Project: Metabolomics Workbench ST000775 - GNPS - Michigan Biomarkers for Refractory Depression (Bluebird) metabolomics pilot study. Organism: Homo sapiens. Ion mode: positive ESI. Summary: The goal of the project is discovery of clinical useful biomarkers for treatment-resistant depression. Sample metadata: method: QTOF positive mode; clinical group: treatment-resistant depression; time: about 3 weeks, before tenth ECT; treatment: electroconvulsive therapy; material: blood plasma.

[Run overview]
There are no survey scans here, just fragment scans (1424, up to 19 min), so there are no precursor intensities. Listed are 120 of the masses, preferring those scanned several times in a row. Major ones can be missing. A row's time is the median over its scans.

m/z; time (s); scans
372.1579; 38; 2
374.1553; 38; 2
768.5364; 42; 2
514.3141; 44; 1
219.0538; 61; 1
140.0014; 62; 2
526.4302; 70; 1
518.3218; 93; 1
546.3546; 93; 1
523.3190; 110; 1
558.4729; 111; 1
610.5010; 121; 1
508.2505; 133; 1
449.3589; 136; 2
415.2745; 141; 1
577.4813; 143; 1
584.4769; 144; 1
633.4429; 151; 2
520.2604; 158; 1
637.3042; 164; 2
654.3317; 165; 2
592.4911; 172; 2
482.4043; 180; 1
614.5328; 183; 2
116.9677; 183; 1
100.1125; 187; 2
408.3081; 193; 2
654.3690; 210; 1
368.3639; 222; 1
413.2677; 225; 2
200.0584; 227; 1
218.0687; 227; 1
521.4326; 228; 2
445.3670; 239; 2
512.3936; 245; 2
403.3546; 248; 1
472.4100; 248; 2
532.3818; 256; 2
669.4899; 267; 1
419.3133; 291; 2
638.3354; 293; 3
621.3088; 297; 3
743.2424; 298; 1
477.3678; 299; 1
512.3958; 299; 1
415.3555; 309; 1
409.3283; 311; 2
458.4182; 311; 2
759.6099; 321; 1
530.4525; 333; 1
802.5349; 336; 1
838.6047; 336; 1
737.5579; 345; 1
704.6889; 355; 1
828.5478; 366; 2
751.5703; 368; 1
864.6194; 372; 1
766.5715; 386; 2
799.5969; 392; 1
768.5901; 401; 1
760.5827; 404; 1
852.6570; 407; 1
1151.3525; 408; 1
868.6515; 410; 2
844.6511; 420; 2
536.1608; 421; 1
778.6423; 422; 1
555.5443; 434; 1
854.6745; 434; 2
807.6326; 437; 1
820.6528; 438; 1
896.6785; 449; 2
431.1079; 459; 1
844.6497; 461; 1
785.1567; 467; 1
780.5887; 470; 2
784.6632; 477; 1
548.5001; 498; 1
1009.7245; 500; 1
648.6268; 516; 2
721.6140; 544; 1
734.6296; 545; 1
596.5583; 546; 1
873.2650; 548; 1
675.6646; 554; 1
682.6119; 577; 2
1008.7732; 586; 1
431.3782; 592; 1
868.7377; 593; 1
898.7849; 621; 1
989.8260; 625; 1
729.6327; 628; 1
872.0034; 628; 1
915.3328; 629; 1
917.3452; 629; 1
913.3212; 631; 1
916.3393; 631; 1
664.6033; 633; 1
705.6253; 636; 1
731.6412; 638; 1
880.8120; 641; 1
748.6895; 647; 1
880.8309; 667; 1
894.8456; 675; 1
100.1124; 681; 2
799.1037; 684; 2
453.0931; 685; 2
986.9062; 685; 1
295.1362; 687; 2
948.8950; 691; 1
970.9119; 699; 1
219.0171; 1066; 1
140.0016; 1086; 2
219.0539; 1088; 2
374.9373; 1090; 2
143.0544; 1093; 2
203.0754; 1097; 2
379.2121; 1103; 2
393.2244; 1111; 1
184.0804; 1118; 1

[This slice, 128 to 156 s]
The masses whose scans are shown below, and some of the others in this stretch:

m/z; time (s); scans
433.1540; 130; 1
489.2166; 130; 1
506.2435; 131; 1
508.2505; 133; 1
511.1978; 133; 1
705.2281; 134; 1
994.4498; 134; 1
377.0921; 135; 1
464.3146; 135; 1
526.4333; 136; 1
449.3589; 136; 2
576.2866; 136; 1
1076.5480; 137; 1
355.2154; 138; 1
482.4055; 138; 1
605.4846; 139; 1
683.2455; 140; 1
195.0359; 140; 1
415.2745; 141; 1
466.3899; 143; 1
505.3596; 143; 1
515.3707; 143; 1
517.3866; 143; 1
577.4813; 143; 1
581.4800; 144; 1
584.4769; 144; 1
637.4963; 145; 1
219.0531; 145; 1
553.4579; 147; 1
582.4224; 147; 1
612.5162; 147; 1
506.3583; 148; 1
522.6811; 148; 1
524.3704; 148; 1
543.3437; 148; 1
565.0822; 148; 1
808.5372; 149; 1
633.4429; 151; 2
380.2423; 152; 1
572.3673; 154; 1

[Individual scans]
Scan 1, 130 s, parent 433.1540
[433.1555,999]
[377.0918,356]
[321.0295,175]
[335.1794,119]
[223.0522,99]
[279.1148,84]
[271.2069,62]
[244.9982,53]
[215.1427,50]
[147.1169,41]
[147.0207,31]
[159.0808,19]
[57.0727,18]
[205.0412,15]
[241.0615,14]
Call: Precursor loses C4H8 to 377.0918, H3PO4 to 335.1794. By mass alone: 147.1169 C11H15+.

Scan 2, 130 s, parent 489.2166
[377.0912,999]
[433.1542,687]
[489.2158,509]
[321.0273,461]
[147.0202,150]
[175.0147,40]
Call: Ion formula probably C23H39O7P2+. Another ion of the same compound would help confirm this.
Fragment ions: 489.2158 C23H39O7P2+ precursor; 433.1542 C19H31O7P2+ (C4H8 lost); 377.0912 C15H23O7P2+; 321.0273 C11H15O7P2+; 175.0147 C6H8O4P+; 147.0202 C5H8O3P+

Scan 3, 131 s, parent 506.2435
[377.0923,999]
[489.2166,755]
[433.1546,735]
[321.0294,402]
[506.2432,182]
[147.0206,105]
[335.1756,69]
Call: Likely formula C23H38O7P2 ([M+NH4]+, ion C23H42NO7P2+).
Fragment ions: 506.2432 C23H42NO7P2+ precursor; 489.2166 C23H39O7P2+ (NH3 lost); 433.1546 C19H31O7P2+ (C4H11N lost); 377.0923 C15H23O7P2+; 321.0294 C11H15O7P2+; 147.0206 C5H8O3P+
Possible structures for C23H38O7P2 [M+NH4]+ (probability): CC(C)(C)c1cc(C(C)(C)C)c(OP2OCC3(CO2)COP(=O)(O)OC3)c(C(C)(C)C)c1 (in silico): 0.18; none of these: 0.82

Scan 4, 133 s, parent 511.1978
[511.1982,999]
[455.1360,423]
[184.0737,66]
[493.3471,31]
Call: Appears at about the same time as scan 3, and the two masses fit one molecule, C23H38O7P2, as [M+NH4]+ there and [M+Na]+ here. That would make the ion C23H38NaO7P2+.
Fragment ions: 511.1982 C23H38NaO7P2+ precursor; 455.1360 C19H30NaO7P2+ (C4H8 lost)

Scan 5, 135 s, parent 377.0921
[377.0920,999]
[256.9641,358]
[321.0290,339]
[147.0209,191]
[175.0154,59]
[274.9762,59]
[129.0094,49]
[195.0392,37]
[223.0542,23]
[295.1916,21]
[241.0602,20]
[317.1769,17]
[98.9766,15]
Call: Likely iron adduct ion: FeC17H23NO5+.

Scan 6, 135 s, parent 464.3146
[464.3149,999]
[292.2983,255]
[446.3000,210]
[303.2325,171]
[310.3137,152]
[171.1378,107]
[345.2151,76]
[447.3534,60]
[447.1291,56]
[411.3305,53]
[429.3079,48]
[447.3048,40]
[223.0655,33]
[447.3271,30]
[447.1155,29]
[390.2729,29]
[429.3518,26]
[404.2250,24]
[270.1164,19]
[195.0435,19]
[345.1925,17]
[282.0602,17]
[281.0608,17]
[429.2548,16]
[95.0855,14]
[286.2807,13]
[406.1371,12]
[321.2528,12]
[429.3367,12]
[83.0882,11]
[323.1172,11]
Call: Ion formula probably C23H47NO6P+. A better scan would help confirm this.

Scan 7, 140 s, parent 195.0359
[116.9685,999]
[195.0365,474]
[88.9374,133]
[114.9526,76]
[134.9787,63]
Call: Reads as inorganic or metal-containing ion.

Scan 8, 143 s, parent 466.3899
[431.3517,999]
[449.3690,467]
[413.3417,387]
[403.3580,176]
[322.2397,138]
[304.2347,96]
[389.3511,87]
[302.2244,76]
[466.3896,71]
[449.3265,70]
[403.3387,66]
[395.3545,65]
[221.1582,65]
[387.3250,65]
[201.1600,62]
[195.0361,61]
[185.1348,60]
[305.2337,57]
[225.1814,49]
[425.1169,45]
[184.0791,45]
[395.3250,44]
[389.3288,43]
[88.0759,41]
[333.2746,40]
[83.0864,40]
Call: Ion formula probably C28H52NO4+.
Fragment ions: 466.3896 C28H52NO4+ precursor; 431.3517 C28H47O3+ (H2O + NH3 lost); 413.3417 C28H45O2+ (2 H2O + NH3 lost); 403.3580 C27H47O2+ (CH5NO2 lost); 395.3545 C25H47O3+ (C3H5NO lost); 387.3250 C26H43O2+; 322.2397 C19H32NO3+; 88.0759 C4H10NO+; 83.0864 C6H11+
Possible structures for C28H48O4 [M+NH4]+ (probability): CC(C)CCCC(C)C1CCC2C(CC(=O)O)C(C3(C)CCC(O)CC3=O)CCC2(C)C1: 0.23; none of these: 0.77

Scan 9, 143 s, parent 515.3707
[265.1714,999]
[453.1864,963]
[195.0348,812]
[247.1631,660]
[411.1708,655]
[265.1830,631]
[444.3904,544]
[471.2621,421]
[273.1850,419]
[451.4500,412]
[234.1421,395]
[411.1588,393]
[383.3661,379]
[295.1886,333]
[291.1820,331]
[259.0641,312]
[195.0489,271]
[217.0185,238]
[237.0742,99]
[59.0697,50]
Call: Ion formula probably C30H52NaO5+. A better scan would help confirm this.

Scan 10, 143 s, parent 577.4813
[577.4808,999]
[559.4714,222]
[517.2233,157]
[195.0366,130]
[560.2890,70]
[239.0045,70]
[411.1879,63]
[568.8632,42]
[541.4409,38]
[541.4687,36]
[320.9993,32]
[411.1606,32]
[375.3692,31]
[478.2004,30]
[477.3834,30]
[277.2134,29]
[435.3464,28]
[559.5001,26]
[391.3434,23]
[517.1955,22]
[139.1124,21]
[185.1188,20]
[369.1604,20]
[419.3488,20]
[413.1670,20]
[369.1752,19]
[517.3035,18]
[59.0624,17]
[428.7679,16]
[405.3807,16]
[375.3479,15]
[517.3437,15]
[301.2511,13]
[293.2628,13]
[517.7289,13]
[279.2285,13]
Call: Ion formula probably C36H65O5+.

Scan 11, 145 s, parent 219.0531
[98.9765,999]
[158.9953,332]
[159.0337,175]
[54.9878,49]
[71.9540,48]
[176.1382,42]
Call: Reads as metal adduct ion.

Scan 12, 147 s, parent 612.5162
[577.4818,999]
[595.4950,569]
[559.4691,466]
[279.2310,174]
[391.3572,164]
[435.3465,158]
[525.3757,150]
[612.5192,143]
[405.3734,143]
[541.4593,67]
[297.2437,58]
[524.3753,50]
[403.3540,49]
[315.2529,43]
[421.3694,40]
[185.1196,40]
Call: Likely formula C36H66O6 ([M+NH4]+, ion C36H70NO6+).
Fragment ions: 612.5192 C36H70NO6+ precursor; 595.4950 C36H67O6+ (NH3 lost); 577.4818 C36H65O5+ (H2O + NH3 lost); 541.4593 C36H61O3+; 421.3694 C27H49O3+; 405.3734 C27H49O2+; 391.3572 C26H47O2+; 315.2529 C18H35O4+; 297.2437 C18H33O3+; 279.2310 C18H31O2+

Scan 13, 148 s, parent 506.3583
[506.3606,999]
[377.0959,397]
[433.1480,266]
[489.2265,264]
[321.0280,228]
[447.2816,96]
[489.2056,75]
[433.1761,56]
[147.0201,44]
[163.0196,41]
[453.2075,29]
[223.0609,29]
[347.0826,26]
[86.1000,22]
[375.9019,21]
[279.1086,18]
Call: The ion is C26H53NO6P+. Another ion of the same compound would help confirm this. Some main peaks are unassigned, so the spectrum may be mixed.

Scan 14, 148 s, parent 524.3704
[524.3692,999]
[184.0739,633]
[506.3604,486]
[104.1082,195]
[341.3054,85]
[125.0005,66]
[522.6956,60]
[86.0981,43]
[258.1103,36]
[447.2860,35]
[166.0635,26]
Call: lysophosphatidylcholine; LPC 18:0; C26H54NO7P; [M+H]+. The spectrum gives chain length, not branching or attachment site.
Fragment ions: 524.3692 C26H55NO7P+ precursor; 506.3604 C26H53NO6P+ (H2O lost); 447.2860 C23H44O6P+; 341.3054 C21H41O3+; 258.1103 C8H21NO6P+; 184.0739 C5H15NO4P+; 166.0635 C5H13NO3P+; 125.0005 C2H6O4P+; 104.1082 C5H14NO+

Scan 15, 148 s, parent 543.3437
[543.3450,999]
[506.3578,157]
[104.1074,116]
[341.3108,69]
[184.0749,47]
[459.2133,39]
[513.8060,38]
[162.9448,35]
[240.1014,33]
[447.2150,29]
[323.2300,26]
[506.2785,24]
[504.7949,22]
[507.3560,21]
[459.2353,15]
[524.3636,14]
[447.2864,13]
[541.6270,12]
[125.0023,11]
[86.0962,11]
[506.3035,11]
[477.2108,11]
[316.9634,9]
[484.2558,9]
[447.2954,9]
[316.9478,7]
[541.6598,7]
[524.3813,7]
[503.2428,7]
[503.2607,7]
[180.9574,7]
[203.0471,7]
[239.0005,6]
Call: By mass alone: 104.1074 C5H14NO+, 86.0962 C5H12N+.

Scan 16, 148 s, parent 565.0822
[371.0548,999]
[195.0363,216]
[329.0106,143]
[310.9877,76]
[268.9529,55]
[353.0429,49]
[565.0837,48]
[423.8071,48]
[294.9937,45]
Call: Candidate ion formulas, none certain: C16H27N2O16P2+ 0.30.

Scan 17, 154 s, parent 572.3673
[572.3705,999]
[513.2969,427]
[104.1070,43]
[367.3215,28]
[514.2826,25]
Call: Likely formula C28H56NO7P ([M+Na]+, ion C28H56NNaO7P+). Class: Glycerophospholipids.
Fragment ions: 572.3705 C28H56NNaO7P+ precursor; 513.2969 C25H47NaO7P+ (C3H9N lost); 104.1070 C5H14NO+

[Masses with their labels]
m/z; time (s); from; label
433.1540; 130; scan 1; unlabelled
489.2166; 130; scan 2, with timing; probably [M+H]+ of the molecule that gives 506.2435 (C23H38O7P2)
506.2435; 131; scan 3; probably C23H38O7P2 [M+NH4]+
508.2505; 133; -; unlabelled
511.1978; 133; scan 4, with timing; probably [M+Na]+ of the molecule that gives 506.2435 (C23H38O7P2)
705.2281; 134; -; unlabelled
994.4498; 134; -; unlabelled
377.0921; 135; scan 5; probably an iron adduct ion
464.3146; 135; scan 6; tentatively C23H47NO6P+
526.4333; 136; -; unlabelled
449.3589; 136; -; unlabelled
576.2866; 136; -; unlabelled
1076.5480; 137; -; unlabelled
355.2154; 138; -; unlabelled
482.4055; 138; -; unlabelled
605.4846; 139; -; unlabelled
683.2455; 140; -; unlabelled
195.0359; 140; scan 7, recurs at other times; probably an inorganic or metal-containing ion (perhaps background, or a peak's tail)
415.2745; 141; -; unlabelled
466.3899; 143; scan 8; tentatively C28H52NO4+
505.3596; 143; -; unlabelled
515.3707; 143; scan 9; tentatively C30H52NaO5+
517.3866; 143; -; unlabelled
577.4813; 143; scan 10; tentatively C36H65O5+
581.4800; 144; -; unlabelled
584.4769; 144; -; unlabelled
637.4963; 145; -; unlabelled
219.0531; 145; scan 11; probably a metal adduct ion
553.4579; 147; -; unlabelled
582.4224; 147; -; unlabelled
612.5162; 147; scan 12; probably C36H66O6 [M+NH4]+
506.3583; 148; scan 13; probably C26H53NO6P+ (the spectrum may be mixed)
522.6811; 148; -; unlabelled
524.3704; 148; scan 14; LPC 18:0, C26H54NO7P [M+H]+
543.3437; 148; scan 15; unlabelled
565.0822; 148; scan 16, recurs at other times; unlabelled (perhaps background, or a peak's tail)
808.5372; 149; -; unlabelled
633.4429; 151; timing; probably [M+K]+ of the molecule that gives 612.5162 (C36H66O6)
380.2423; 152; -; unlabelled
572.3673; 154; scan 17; probably C28H56NO7P [M+Na]+

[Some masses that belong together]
- At 131 s, 3 masses probably come from one molecule, C23H38O7P2: 506.2435 [M+NH4]+, 489.2166 [M+H]+ and 511.1978 [M+Na]+.
- At 147 s, 2 masses probably come from one molecule, C36H66O6: 612.5162 [M+NH4]+ and 633.4429 [M+K]+.